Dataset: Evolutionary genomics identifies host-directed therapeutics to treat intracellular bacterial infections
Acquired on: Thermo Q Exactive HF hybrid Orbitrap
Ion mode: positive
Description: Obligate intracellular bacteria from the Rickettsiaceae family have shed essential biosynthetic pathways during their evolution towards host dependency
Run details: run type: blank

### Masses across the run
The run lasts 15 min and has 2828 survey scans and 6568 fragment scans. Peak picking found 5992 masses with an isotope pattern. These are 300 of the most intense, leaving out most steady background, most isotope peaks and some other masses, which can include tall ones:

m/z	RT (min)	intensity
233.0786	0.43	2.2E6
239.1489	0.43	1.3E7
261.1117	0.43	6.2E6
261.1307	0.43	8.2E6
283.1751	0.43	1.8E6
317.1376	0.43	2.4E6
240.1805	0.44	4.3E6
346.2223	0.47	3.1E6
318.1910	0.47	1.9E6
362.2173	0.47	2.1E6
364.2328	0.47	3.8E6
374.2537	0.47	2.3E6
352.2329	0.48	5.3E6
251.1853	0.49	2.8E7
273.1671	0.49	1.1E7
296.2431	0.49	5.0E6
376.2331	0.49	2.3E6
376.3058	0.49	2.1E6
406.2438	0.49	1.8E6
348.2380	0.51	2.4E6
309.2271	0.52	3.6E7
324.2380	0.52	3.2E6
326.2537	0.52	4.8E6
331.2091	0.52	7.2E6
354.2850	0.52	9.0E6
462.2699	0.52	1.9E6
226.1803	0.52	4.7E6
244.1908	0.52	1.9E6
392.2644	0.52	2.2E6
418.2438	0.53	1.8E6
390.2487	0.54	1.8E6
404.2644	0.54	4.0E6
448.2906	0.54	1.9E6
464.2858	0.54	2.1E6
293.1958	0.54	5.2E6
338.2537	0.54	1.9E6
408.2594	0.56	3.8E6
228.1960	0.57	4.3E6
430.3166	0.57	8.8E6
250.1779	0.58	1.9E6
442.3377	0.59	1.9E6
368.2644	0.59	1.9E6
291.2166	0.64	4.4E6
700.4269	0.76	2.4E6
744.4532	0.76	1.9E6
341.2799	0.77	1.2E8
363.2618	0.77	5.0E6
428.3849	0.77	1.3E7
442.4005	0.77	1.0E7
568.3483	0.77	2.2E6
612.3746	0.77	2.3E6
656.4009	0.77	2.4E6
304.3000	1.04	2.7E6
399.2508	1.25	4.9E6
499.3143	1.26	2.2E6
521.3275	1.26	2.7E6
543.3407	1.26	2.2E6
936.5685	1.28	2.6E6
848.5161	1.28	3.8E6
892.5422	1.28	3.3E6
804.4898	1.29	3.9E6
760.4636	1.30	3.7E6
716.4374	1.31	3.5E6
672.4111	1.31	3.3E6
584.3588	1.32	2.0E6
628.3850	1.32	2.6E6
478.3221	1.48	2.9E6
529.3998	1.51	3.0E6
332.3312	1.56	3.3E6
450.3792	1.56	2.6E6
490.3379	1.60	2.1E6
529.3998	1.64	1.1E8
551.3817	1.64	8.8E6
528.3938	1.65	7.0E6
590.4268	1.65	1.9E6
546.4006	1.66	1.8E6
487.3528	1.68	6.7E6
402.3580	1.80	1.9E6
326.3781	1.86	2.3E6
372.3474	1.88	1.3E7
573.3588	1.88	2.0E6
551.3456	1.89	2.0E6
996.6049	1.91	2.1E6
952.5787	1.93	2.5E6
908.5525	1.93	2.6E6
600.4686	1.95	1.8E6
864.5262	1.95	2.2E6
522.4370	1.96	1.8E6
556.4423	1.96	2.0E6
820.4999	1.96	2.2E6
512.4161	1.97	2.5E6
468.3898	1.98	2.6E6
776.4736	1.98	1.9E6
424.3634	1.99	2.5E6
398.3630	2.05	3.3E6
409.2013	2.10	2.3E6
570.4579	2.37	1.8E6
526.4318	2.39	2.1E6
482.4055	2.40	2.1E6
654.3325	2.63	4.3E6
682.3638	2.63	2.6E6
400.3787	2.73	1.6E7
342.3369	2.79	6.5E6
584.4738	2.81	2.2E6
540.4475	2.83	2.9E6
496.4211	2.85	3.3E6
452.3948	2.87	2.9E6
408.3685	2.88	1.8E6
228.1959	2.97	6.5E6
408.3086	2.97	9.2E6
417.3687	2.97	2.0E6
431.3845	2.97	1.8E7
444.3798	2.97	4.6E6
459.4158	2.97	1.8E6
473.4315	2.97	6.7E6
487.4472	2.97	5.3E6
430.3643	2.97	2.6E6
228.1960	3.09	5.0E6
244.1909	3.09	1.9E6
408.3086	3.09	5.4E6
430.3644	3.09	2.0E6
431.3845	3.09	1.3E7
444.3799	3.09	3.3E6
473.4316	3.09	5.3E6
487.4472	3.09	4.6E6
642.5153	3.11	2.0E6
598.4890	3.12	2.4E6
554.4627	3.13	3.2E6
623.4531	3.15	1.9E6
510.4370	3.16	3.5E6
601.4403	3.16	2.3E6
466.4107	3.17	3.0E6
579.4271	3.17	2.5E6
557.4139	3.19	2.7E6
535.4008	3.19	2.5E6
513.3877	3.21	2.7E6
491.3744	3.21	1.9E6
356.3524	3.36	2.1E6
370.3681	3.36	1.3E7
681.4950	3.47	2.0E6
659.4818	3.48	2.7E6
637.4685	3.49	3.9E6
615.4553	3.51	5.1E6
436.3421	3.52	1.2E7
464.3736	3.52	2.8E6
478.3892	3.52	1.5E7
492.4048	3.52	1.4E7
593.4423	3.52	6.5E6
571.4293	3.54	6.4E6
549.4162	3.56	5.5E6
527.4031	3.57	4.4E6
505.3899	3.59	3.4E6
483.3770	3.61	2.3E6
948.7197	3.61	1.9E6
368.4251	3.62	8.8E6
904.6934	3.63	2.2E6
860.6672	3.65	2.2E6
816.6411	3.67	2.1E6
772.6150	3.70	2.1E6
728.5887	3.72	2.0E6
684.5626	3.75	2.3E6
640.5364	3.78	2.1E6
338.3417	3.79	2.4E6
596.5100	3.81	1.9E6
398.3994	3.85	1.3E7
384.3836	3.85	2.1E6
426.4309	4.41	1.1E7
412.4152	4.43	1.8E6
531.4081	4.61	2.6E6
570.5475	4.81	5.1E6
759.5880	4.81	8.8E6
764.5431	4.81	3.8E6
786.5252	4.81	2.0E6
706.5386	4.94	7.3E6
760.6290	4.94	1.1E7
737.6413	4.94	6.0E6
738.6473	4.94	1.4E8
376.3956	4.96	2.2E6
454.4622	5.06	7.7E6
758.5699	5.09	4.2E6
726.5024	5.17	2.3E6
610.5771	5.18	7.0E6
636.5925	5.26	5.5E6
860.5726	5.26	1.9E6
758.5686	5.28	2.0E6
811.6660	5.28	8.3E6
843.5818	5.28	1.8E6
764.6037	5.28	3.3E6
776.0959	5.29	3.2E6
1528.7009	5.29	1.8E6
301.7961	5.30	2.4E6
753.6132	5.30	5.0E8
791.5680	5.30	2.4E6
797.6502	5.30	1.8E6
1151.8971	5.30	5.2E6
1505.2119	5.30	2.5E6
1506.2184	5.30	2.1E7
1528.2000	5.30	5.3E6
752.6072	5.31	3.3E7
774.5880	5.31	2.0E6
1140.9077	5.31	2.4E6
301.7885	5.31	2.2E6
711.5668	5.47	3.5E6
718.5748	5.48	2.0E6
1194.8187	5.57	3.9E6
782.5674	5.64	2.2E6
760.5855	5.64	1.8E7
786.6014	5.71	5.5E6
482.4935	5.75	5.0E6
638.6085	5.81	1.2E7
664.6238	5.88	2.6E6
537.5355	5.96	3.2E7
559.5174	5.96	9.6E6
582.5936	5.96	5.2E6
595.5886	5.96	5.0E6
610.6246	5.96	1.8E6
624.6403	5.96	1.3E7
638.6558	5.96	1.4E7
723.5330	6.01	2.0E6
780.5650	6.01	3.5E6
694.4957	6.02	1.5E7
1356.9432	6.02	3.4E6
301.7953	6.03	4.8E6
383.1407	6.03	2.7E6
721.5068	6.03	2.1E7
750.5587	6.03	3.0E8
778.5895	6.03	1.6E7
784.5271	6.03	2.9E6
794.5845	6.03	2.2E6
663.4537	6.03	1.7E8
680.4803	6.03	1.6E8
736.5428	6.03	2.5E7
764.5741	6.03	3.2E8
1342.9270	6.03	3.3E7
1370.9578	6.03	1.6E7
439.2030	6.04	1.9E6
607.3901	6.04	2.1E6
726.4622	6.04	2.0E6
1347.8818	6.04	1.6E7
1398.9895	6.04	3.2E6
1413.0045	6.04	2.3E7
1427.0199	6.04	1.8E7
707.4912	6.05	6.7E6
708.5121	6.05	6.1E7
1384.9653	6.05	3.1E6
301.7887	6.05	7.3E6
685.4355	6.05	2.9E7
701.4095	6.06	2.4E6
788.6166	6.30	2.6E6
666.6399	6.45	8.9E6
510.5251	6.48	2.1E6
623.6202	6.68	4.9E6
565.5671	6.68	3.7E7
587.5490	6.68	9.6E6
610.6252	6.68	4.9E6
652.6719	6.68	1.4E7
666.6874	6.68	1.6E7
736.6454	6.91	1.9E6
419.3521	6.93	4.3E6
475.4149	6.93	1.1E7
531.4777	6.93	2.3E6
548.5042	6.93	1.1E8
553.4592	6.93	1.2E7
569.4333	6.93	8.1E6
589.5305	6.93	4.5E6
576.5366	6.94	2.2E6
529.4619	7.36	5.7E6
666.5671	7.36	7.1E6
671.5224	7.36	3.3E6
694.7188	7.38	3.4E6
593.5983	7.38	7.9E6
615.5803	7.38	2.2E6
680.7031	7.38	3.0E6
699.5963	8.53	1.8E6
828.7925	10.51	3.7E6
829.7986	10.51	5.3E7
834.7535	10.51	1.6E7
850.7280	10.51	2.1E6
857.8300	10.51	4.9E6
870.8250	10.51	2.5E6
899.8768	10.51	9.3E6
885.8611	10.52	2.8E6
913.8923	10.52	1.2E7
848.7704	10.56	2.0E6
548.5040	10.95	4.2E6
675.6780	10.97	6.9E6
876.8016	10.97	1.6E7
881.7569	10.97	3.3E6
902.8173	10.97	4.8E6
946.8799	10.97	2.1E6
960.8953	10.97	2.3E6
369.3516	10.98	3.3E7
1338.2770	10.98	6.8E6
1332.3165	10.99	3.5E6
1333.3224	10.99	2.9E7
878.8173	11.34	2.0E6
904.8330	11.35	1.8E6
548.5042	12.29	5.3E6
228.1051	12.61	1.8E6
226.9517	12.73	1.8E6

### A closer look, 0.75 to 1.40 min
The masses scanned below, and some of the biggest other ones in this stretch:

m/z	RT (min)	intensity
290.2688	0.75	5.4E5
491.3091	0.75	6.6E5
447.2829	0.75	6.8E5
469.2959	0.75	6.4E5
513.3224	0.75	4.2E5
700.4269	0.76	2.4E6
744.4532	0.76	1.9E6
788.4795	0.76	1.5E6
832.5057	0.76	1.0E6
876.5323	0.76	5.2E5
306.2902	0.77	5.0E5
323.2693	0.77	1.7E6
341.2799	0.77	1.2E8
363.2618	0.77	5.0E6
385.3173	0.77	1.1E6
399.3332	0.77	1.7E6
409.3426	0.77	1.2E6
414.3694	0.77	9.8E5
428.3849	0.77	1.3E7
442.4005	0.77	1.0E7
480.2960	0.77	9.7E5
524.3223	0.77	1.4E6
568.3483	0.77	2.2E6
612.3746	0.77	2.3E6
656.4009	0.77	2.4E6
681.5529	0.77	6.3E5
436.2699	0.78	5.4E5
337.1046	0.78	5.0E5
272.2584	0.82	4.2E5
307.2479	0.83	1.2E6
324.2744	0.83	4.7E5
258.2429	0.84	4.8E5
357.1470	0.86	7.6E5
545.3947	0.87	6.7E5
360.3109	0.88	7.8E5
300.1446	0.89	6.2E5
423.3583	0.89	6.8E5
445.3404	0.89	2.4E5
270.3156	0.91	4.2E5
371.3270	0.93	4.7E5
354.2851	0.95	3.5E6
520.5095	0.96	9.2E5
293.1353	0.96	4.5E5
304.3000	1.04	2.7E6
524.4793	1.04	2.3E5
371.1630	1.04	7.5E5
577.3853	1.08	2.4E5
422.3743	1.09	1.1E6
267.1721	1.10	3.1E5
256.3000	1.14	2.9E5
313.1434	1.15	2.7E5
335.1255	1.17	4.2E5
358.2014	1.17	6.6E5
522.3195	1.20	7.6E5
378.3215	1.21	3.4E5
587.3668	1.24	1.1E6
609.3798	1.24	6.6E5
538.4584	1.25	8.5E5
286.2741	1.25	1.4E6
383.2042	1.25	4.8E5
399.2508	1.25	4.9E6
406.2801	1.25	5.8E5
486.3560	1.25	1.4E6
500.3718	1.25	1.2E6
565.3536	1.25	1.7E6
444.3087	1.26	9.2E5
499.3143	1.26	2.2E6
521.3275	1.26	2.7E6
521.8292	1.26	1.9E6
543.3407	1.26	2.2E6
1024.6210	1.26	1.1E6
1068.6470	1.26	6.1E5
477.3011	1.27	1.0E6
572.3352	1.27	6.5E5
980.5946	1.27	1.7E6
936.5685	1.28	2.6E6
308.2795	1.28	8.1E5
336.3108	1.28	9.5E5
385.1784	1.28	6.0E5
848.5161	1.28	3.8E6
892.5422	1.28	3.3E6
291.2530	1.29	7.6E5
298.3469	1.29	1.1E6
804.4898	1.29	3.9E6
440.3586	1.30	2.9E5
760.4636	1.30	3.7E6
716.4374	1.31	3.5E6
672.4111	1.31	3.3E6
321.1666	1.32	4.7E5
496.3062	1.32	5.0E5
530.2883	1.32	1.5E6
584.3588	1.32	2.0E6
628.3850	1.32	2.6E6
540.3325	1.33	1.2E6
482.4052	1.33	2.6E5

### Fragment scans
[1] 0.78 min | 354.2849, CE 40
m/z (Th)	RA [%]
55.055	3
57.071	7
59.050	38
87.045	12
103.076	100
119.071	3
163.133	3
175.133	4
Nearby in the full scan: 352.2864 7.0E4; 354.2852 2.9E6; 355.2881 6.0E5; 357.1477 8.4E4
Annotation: Ion C17H40NO6+, likely [M+NH4]+ of C17H36O6; structure open. Confidence 0.95. Likely class: Organooxygen compounds.
Possible structures for C17H36O6 [M+NH4]+ (probability):
  CCCCOCCOCCOCOCCOCCOCCCC: 38%
  something else: 62%
Peak assignments:
  57.071 C4H9+
  59.050 C3H7O+
  87.045 C4H7O2+
  103.076 C5H11O2+

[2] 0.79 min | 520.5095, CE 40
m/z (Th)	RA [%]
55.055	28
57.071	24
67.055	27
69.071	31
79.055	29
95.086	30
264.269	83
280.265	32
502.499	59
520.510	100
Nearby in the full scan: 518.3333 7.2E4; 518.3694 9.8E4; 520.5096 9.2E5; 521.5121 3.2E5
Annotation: The fragments point to ceramide: Cer 18:1;O2/16:0, C34H67NO3, [M+H-H2O]+.
Peak assignments:
  55.055 C4H7+
  57.071 C4H9+
  67.055 C5H7+
  69.071 C5H9+
  79.055 C6H7+
  95.086 C7H11+
  264.269 C18H34N+
  280.265 C18H34NO+
  520.510 C34H66NO2+ precursor

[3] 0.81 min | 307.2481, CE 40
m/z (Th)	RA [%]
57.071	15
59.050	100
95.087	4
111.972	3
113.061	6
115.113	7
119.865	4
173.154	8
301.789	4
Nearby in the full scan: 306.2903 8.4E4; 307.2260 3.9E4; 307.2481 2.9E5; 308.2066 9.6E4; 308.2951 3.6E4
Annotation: Ion C16H35O5+, likely [M+H]+ of C16H34O5; structure open. Confidence 0.98. Likely class: Organooxygen compounds.
Peak assignments:
  57.071 C4H9+
  59.050 C3H7O+
  113.061 C6H9O2+
  115.113 C7H15O+
  173.154 C10H21O2+

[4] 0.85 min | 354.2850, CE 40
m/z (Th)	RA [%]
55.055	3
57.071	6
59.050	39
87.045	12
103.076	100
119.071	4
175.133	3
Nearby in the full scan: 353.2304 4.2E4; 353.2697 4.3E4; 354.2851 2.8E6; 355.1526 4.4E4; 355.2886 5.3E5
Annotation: Ion C17H40NO6+, likely [M+NH4]+ of C17H36O6; structure open. Confidence 0.95.
Possible structures for C17H36O6 [M+NH4]+ (probability):
  CCCCOCCOCCOCOCCOCCOCCCC: 38%
  something else: 62%
Peak assignments:
  57.071 C4H9+
  59.050 C3H7O+
  87.045 C4H7O2+
  103.076 C5H11O2+

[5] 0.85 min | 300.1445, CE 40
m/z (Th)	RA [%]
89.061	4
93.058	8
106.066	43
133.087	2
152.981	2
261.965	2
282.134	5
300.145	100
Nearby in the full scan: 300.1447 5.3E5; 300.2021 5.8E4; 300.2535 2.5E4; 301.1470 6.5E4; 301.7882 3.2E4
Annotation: Formula only (level 4): C14H21NO6, [M+H]+.
Peak assignments:
  89.061 C4H9O2+
  93.058 C6H7N+•
  106.066 C7H8N+
  133.087 C6H13O3+
  300.145 C14H22NO6+ precursor

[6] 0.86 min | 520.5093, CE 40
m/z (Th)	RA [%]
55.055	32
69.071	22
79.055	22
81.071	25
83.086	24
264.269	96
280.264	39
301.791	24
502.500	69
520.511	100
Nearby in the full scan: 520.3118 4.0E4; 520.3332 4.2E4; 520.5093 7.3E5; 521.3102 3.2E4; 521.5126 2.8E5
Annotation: Lipid: Cer 18:1;O2/16:0 (C34H67NO3, [M+H-H2O]+).
Peak assignments:
  55.055 C4H7+
  69.071 C5H9+
  79.055 C6H7+
  81.071 C6H9+
  83.086 C6H11+
  280.264 C18H34NO+
  502.500 C34H64NO+
  520.511 C34H66NO2+ precursor

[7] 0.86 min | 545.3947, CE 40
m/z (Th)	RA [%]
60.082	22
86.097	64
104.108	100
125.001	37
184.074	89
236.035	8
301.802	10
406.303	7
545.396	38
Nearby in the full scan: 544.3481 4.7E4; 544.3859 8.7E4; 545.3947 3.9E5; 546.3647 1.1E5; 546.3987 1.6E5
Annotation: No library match. No confident formula. Fragments with one fitting formula: 104.108 C5H14NO+, 86.097 C5H12N+. Commonly read as 104.108 (choline), though other structures fit.

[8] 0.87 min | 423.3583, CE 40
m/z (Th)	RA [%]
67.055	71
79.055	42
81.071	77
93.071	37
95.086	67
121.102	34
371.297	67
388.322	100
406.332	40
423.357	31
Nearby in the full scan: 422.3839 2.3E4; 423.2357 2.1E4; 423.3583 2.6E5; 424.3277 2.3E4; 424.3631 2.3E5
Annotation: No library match. No confident formula. Fragments with one fitting formula: 121.102 C9H13+, 95.086 C7H11+, 93.071 C7H9+, 81.071 C6H9+, 67.055 C5H7+.

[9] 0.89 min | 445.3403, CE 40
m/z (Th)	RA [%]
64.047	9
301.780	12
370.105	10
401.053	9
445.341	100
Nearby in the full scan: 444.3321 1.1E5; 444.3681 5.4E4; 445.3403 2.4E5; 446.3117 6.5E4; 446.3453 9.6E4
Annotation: Tentative composition C25H46N2NaO3+. Another ion of the same compound would help confirm this.

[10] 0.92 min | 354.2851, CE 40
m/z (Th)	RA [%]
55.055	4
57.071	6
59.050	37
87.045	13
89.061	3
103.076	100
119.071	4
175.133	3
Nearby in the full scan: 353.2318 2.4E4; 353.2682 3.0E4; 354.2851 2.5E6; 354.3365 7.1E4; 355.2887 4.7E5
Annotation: Ion C17H40NO6+, likely [M+NH4]+ of C17H36O6; structure open. Confidence 0.95.
Possible structures for C17H36O6 [M+NH4]+ (probability):
  CCCCOCCOCCOCOCCOCCOCCCC: 38%
  something else: 62%
Peak assignments:
  57.071 C4H9+
  59.050 C3H7O+
  87.045 C4H7O2+
  103.076 C5H11O2+
  119.071 C5H11O3+

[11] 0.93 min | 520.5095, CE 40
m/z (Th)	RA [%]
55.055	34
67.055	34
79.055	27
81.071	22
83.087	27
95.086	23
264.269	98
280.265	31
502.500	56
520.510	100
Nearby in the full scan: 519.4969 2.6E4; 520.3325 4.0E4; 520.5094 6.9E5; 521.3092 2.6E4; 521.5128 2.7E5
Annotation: The fragments point to ceramide: Cer 18:1;O2/16:0, C34H67NO3, [M+H-H2O]+.
Peak assignments:
  55.055 C4H7+
  67.055 C5H7+
  79.055 C6H7+
  81.071 C6H9+
  83.087 C6H11+
  95.086 C7H11+
  280.265 C18H34NO+
  502.500 C34H64NO+
  520.510 C34H66NO2+ precursor

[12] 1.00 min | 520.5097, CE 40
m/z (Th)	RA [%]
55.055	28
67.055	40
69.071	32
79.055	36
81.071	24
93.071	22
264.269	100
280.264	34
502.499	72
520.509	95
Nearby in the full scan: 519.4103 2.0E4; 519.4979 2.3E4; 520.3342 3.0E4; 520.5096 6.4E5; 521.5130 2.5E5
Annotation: Level 3: Cer 18:1;O2/16:0 | C34H67NO3 | [M+H-H2O]+.
Peak assignments:
  55.055 C4H7+
  67.055 C5H7+
  69.071 C5H9+
  79.055 C6H7+
  81.071 C6H9+
  93.071 C7H9+
  520.509 C34H66NO2+ precursor

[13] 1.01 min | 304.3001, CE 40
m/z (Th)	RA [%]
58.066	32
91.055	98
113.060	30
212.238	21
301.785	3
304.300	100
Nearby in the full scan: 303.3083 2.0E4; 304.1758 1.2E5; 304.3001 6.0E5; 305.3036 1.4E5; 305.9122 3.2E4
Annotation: Benzododecinium, CCCCCCCCCCCC[N+](C)(C)Cc1ccccc1 or a close isomer (C21H38N, [M]+). Confidence 0.97. Likely class: Benzene and substituted derivatives.
Peak assignments:
  58.066 C3H8N+
  91.055 C7H7+
  212.238 C14H30N+
  304.300 C21H38N+ precursor

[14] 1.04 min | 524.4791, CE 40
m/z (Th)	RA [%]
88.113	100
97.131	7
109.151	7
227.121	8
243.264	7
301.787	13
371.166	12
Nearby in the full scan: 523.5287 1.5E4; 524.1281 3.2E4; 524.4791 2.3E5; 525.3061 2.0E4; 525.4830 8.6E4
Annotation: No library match. Formula candidates: C31H62N3O3+ 0.11. Fragments with one fitting formula: 88.113 C5H14N+.

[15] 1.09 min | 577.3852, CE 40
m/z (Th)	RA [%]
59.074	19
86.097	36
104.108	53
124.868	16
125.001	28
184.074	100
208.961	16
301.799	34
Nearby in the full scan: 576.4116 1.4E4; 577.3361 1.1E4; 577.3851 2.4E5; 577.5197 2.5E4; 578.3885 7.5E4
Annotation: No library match. No confident formula. Fragments with one fitting formula: 104.108 C5H14NO+, 86.097 C5H12N+. Commonly read as 104.108 (choline), though other structures fit.

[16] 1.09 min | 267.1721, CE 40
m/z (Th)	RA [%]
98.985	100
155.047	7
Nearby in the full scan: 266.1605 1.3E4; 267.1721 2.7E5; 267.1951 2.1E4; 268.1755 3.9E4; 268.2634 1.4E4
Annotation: [M+H]+ of C12H27O4P; best candidate, uncertain: Tributyl phosphate, CCCCOP(=O)(OCCCC)OCCCC. Confidence 0.51.
Possible structures for C12H27O4P [M+H]+ (probability):
  Tributyl phosphate, CCCCOP(=O)(OCCCC)OCCCC: 51%
  Triisobutyl phosphate, CC(C)COP(=O)(OCC(C)C)OCC(C)C: 3%
  something else: 46%
Peak assignments:
  98.985 H4O4P+
  155.047 C4H12O4P+

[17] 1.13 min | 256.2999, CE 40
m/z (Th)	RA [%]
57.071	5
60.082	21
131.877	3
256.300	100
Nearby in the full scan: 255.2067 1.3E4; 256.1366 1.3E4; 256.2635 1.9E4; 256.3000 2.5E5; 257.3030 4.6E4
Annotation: Likely Trimethyltetradecylammonium, CCCCCCCCCCCCCC[N+](C)(C)C or a close isomer (C17H38N, [M]+). Confidence 0.82.
Peak assignments:
  57.071 C4H9+
  60.082 C3H10N+
  256.300 C17H38N+ precursor

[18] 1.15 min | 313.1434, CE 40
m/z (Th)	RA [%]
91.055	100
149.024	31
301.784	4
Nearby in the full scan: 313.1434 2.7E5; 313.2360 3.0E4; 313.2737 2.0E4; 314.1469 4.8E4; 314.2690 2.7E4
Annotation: [M+H]+ of C19H20O4; a weak lead is Benzyl butyl phthalate, CCCCOC(=O)c1ccccc1C(=O)OCc1ccccc1 or something close to it. Confidence 0.69. Likely class: Benzene and substituted derivatives.
Peak assignments:
  91.055 C7H7+
  149.024 C8H5O3+

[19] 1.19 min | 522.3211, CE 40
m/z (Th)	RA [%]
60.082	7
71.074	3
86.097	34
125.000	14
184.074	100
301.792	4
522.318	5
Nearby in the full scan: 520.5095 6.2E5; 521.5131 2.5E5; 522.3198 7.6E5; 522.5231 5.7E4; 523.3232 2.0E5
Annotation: Lipid PC 17:1 (C25H49NO8P, [M]+); chains and positions are not fixed. Confidence 0.93.
Peak assignments:
  60.082 C3H10N+
  86.097 C5H12N+
  125.000 C2H6O4P+
  184.074 C5H15NO4P+
  522.318 C25H49NO8P+ precursor

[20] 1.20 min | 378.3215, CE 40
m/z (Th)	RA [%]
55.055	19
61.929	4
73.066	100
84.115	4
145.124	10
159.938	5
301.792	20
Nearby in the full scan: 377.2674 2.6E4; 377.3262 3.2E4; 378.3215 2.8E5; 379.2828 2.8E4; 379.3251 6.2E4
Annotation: Composition C20H44NO5+; not identified further. A better scan would help confirm this. Confidence 0.96.
Possible structures (probability):
  1,6,11,16,21-pentaoxacyclopentacosane, C1CCOCCCCOCCCCOCCCCOCCCCOC1 as [M+NH4]+: 44%
  4-[4-[4-[4-(4-aminobutoxy)butoxy]butoxy]butoxy]butan-1-ol, NCCCCOCCCCOCCCCOCCCCOCCCCO as [M+H]+: 5%
  something else: 51%
Peak assignments:
  55.055 C4H7+
  73.066 C4H9O+
  145.124 C8H17O2+

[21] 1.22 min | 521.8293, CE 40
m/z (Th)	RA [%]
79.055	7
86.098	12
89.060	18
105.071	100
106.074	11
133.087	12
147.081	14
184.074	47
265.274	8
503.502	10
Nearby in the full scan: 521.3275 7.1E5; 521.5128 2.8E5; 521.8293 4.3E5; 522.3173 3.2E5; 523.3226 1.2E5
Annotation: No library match. No confident formula. Fragments with one fitting formula: 133.087 C6H13O3+, 105.071 C8H9+, 89.060 C4H9O2+, 86.098 C5H12N+, 79.055 C6H7+. Commonly read as 89.060 (polyethylene glycol unit), though other structures fit. The spectrum may be mixed.

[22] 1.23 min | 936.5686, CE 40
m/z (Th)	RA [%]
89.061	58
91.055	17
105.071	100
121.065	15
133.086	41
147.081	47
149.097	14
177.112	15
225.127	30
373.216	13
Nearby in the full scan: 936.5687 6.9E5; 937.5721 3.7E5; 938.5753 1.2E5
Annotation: Tentative composition C50H82NO15+. Confidence 0.53.
Peak assignments:
  89.061 C4H9O2+
  91.055 C7H7+
  105.071 C8H9+
  121.065 C8H9O+
  133.086 C6H13O3+
  147.081 C10H11O+
  149.097 C10H13O+
  177.112 C8H17O4+

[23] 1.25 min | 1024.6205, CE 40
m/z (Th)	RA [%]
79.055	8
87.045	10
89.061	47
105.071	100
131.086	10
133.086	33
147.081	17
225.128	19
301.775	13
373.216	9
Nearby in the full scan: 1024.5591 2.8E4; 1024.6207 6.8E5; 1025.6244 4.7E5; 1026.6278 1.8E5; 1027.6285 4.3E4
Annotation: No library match. No confident formula. Fragments with one fitting formula: 131.086 C10H11+, 105.071 C8H9+, 89.061 C4H9O2+, 87.045 C4H7O2+, 79.055 C6H7+. Commonly read as 89.061 (polyethylene glycol unit), though other structures fit.

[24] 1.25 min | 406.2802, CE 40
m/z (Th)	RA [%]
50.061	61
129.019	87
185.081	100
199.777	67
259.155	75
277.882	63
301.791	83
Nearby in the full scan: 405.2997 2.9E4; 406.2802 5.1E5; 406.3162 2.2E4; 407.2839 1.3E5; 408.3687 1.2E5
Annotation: Tentative composition C20H40NO7+. This spectrum alone may not be enough to confirm it.

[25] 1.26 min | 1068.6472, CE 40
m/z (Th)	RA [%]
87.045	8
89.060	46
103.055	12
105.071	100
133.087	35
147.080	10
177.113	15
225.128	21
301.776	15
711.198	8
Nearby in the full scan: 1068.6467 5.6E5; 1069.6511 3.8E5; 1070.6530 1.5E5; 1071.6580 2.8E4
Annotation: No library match. No confident formula. Fragments with one fitting formula: 133.087 C6H13O3+, 105.071 C8H9+, 103.055 C8H7+, 89.060 C4H9O2+, 87.045 C4H7O2+. Commonly read as 133.087 (polyethylene glycol unit), 89.060 (polyethylene glycol unit), though other structures fit.

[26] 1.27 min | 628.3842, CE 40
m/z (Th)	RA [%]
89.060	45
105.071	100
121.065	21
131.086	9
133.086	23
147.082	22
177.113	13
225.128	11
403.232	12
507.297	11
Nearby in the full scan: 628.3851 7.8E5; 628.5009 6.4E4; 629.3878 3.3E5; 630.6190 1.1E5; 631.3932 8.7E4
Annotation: Tentative composition C36H54NO8+. Confidence 0.78.
Peak assignments:
  105.071 C8H9+
  121.065 C8H9O+
  131.086 C10H11+
  147.082 C10H11O+
  225.128 C16H17O+

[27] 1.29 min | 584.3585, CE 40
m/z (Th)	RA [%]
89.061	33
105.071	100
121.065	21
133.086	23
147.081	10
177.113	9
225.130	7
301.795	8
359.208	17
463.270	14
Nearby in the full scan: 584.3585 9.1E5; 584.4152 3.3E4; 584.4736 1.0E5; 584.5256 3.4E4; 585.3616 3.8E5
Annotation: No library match. No confident formula. Fragments with one fitting formula: 121.065 C8H9O+, 105.071 C8H9+, 89.061 C4H9O2+. Commonly read as 89.061 (polyethylene glycol unit), though other structures fit.

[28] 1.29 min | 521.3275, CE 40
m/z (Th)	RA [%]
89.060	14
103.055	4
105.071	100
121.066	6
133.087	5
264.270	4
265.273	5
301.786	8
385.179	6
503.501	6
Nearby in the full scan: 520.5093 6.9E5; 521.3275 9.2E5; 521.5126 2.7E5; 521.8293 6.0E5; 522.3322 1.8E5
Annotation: Likely multiply charged ion. Another ion of the same compound would help confirm this. Confidence 0.90.

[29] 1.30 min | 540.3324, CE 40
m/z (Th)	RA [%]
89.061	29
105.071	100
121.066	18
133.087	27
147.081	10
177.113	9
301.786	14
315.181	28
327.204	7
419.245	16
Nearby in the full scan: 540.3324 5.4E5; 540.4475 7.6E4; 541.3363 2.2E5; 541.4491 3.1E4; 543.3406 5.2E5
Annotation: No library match. No confident formula. Fragments with one fitting formula: 133.087 C6H13O3+, 121.066 C8H9O+, 105.071 C8H9+, 89.061 C4H9O2+. Commonly read as 133.087 (polyethylene glycol unit), 89.061 (polyethylene glycol unit), though other structures fit.

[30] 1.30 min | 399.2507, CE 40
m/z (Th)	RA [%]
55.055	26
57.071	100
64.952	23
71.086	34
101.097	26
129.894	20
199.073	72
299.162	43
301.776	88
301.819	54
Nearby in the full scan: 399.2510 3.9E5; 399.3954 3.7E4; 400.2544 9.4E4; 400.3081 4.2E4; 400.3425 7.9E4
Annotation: [M+H]+ of C18H39O7P; best candidate, uncertain: Tri(butoxyethyl)phosphate, CCCCOCCOP(=O)(OCCOCCCC)OCCOCCCC.

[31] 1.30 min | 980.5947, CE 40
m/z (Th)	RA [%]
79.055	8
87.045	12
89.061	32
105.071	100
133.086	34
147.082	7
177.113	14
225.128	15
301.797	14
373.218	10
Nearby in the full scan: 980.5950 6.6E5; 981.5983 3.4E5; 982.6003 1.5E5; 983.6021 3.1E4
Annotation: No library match. No confident formula. Fragments with one fitting formula: 105.071 C8H9+, 89.061 C4H9O2+, 79.055 C6H7+. Commonly read as 89.061 (polyethylene glycol unit), though other structures fit.

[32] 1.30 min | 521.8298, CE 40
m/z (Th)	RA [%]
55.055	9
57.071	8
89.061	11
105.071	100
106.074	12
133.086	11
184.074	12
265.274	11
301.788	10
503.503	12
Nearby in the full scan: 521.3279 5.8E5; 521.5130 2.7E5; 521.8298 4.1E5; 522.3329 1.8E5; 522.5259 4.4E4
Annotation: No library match. No confident formula. Fragments with one fitting formula: 133.086 C6H13O3+, 105.071 C8H9+, 89.061 C4H9O2+.

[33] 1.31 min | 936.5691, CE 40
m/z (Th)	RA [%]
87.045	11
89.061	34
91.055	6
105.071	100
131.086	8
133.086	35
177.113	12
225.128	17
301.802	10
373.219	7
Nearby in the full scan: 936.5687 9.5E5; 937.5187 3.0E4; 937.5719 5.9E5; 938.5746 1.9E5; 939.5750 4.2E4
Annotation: Tentative composition C50H82NO15+. Confidence 0.53.
Peak assignments:
  87.045 C4H7O2+
  89.061 C4H9O2+
  91.055 C7H7+
  105.071 C8H9+
  131.086 C10H11+
  133.086 C6H13O3+
  177.113 C8H17O4+
  373.219 C26H29O2+

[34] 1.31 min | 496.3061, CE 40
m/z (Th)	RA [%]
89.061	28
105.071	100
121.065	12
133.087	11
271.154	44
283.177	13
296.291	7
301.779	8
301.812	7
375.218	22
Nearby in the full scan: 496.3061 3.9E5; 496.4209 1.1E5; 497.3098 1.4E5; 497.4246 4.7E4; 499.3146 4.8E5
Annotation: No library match. No confident formula. Fragments with one fitting formula: 133.087 C6H13O3+, 121.065 C8H9O+, 105.071 C8H9+, 89.061 C4H9O2+. Commonly read as 89.061 (polyethylene glycol unit), though other structures fit.

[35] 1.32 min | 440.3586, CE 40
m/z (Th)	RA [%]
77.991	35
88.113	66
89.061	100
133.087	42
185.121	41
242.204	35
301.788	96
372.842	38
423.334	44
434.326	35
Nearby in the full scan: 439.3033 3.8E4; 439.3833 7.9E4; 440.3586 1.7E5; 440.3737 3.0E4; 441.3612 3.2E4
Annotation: Tentative composition C22H50NO7+.

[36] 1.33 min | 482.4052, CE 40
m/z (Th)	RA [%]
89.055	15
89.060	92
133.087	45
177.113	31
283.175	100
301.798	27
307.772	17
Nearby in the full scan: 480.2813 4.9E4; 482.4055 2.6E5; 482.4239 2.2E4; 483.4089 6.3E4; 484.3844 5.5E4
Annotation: Ion C25H56NO7+, likely [M+NH4]+ of C25H52O7; structure open. Confidence 0.91. Likely class: Organooxygen compounds. A better scan would help confirm this.
Possible structures for C25H52O7 [M+NH4]+ (probability):
  CCCCCCCCCCCCCOCCOCCOCCOCCOCCOCCO: 23%
  CCCCCCCCCCCC(C)OCCOCCOCCOCCOCCOCCO (in silico): 5%
  something else: 72%

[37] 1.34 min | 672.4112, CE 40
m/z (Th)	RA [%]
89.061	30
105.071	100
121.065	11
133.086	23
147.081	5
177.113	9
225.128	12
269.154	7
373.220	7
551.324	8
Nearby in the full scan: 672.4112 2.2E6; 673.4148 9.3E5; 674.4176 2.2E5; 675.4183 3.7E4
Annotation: Ion C38H58NO9+, likely [M+NH4]+ of C38H54O9; structure open. Confidence 0.73.
Possible structures for C38H54O9 [M+NH4]+ (probability):
  CC(OCCOCCOCCOCCOCCOCCOCCOCCOc1ccc(C(C)c2ccccc2)cc1)c1ccccc1 (in silico): 15%
  something else: 85%
Peak assignments:
  105.071 C8H9+
  121.065 C8H9O+
  147.081 C10H11O+
  225.128 C16H17O+
  551.324 C30H47O9+

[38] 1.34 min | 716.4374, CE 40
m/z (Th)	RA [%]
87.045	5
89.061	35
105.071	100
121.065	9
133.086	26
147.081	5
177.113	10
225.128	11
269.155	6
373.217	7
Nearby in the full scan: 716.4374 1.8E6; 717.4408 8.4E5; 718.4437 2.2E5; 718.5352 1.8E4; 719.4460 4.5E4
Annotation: Tentative composition C40H62NO10+. Confidence 0.57.
Peak assignments:
  87.045 C4H7O2+
  105.071 C8H9+
  121.065 C8H9O+
  147.081 C10H11O+
  269.155 C18H21O2+

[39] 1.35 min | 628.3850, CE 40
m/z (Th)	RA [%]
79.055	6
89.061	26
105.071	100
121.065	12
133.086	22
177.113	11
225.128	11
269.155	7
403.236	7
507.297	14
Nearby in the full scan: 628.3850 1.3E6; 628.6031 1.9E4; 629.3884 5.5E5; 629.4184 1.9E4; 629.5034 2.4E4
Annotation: Tentative composition C36H54NO8+. Confidence 0.78.
Peak assignments:
  79.055 C6H7+
  105.071 C8H9+
  121.065 C8H9O+
  225.128 C16H17O+
  269.155 C18H21O2+
  403.236 C20H35O8+
  507.297 C28H43O8+

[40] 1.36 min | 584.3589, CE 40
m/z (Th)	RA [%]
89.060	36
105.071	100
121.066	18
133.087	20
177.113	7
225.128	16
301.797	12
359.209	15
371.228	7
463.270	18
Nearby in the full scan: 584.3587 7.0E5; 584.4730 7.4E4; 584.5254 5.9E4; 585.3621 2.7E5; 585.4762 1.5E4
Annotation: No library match. No confident formula. Fragments with one fitting formula: 133.087 C6H13O3+, 121.066 C8H9O+, 105.071 C8H9+, 89.060 C4H9O2+. Commonly read as 133.087 (polyethylene glycol unit), 89.060 (polyethylene glycol unit), though other structures fit.

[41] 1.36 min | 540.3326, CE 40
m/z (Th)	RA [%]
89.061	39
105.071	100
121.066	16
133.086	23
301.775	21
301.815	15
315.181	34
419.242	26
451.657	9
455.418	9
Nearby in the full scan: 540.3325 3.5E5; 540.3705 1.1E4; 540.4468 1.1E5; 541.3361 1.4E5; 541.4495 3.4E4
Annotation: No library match. Formula candidates: C27H51NNaO6S+ 0.13. Fragments with one fitting formula: 121.066 C8H9O+, 105.071 C8H9+, 89.061 C4H9O2+. Commonly read as 89.061 (polyethylene glycol unit), though other structures fit.

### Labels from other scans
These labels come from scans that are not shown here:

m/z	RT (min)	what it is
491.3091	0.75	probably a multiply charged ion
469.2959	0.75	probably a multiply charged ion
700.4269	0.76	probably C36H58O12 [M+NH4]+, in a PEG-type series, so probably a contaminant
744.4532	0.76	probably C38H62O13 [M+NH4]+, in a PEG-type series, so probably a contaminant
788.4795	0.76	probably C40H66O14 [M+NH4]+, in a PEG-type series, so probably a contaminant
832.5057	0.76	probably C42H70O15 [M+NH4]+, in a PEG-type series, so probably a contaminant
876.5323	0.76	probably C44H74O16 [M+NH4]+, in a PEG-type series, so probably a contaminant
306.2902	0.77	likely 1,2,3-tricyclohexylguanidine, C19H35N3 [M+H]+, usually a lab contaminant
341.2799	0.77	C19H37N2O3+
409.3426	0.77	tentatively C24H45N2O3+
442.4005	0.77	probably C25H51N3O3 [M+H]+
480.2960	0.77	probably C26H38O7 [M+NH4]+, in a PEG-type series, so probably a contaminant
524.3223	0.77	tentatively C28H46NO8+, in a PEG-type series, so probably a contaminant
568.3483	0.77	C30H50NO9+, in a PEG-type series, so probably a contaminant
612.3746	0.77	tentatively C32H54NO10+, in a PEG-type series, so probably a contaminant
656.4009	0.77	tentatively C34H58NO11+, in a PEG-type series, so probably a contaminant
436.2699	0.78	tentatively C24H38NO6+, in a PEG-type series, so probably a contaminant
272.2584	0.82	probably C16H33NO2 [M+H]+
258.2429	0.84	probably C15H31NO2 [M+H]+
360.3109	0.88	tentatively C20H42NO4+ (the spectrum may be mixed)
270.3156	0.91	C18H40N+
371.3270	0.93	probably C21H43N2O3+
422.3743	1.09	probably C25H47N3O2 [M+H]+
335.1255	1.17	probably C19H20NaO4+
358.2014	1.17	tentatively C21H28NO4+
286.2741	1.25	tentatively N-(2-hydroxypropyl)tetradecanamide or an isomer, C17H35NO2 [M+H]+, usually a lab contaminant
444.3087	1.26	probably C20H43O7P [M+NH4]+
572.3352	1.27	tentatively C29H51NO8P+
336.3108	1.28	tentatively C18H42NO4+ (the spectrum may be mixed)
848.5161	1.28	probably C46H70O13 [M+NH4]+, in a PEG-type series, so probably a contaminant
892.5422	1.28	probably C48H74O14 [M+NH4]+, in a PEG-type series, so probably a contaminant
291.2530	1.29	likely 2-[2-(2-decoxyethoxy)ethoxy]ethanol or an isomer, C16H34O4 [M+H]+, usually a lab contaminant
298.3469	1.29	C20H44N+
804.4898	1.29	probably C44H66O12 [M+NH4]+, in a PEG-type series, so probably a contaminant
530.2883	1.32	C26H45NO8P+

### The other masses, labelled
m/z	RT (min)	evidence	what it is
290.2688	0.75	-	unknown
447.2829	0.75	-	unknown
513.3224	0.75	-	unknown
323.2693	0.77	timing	probably [M+H-H2O]+ of the molecule that gives 341.2799 (C19H36N2O3)
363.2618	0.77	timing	probably [M+Na]+ of the molecule that gives 341.2799 (C19H36N2O3)
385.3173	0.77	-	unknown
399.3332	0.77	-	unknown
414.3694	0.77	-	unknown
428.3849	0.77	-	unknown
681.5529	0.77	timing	probably [2M+H]+ of the molecule that gives 341.2799 (C19H36N2O3)
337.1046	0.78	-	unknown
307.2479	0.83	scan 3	probably C16H34O5 [M+H]+
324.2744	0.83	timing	probably [M+NH4]+ of the molecule that gives 307.2479 (C16H34O5)
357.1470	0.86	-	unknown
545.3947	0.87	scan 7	unknown
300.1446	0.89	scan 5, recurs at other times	probably C14H21NO6 [M+H]+ (perhaps background, or a peak's tail)
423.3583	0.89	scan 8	unknown
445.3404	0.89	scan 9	tentatively C25H46N2NaO3+
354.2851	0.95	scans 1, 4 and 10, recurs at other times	probably C17H36O6 [M+NH4]+ (perhaps background, or a peak's tail)
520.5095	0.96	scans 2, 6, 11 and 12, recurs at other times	Cer 18:1;O2/16:0, C34H67NO3 [M+H-H2O]+ (perhaps background, or a peak's tail)
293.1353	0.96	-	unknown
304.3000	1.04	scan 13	Benzododecinium or an isomer, C21H38N [M]+, usually a lab contaminant
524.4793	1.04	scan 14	unknown
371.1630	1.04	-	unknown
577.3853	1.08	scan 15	unknown
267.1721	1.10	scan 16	tentatively Tributyl phosphate, C12H27O4P [M+H]+, usually a lab contaminant
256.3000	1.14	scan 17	likely Trimethyltetradecylammonium or an isomer, C17H38N [M]+, usually a lab contaminant
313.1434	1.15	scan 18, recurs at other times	tentatively Benzyl butyl phthalate or an isomer, C19H20O4 [M+H]+, usually a lab contaminant (perhaps background, or a peak's tail)
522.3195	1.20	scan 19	PC 17:1, C25H49NO8P [M]+
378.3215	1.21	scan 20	probably C20H44NO5+
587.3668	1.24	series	likely a PEG-type polymer or detergent, in a series 44.026 Da apart in neutral mass
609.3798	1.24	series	likely a PEG-type polymer or detergent, in a series 44.026 Da apart in neutral mass
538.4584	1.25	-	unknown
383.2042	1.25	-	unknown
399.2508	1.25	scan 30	tentatively Tri(butoxyethyl)phosphate, C18H39O7P [M+H]+, usually a lab contaminant
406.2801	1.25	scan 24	tentatively C20H40NO7+
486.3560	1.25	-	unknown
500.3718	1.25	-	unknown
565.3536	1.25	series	likely a PEG-type polymer or detergent, in a series 44.026 Da apart in neutral mass
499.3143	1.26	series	likely a PEG-type polymer or detergent, in a series 44.026 Da apart in neutral mass
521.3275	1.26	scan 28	probably a multiply charged ion, in a PEG-type series, so probably a contaminant
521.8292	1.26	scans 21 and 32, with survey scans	probably an isotope peak of 521.3275
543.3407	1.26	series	likely a PEG-type polymer or detergent, in a series 44.026 Da apart in neutral mass
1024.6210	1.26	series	likely a PEG-type polymer or detergent, in a series 44.026 Da apart in neutral mass
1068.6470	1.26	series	likely a PEG-type polymer or detergent, in a series 44.026 Da apart in neutral mass
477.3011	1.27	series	likely a PEG-type polymer or detergent, in a series 44.026 Da apart in neutral mass
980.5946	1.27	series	likely a PEG-type polymer or detergent, in a series 44.026 Da apart in neutral mass
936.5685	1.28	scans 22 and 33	tentatively C50H82NO15+, in a PEG-type series, so probably a contaminant
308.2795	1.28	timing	probably [M+NH4]+ of the molecule that gives 291.2530 (likely 2-[2-(2-decoxyethoxy)ethoxy]ethanol or an isomer), usually a lab contaminant
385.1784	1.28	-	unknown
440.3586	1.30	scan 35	tentatively C22H50NO7+
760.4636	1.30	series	likely a PEG-type polymer or detergent, in a series 44.026 Da apart in neutral mass
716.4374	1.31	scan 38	tentatively C40H62NO10+, in a PEG-type series, so probably a contaminant
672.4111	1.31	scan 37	probably C38H54O9 [M+NH4]+, in a PEG-type series, so probably a contaminant
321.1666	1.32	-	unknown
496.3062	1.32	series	likely a PEG-type polymer or detergent, in a series 44.026 Da apart in neutral mass
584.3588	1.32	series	likely a PEG-type polymer or detergent, in a series 44.026 Da apart in neutral mass
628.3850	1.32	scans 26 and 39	tentatively C36H54NO8+, in a PEG-type series, so probably a contaminant
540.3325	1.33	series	likely a PEG-type polymer or detergent, in a series 44.026 Da apart in neutral mass
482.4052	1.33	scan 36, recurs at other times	probably C25H52O7 [M+NH4]+ (perhaps background, or a peak's tail)

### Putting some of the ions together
- At 0.77 min, 4 masses probably come from one molecule, C19H36N2O3: 341.2799 [M+H]+, 363.2618 [M+Na]+, 323.2693 [M+H-H2O]+ and 681.5529 [2M+H]+.
- At 0.83 min, 2 masses probably come from one molecule, C16H34O5: 307.2479 [M+H]+ and 324.2744 [M+NH4]+.
- At 1.29 min, 2 masses probably come from one molecule, likely 2-[2-(2-decoxyethoxy)ethoxy]ethanol or an isomer (C16H34O4), usually a lab contaminant: 291.2530 [M+H]+ and 308.2795 [M+NH4]+.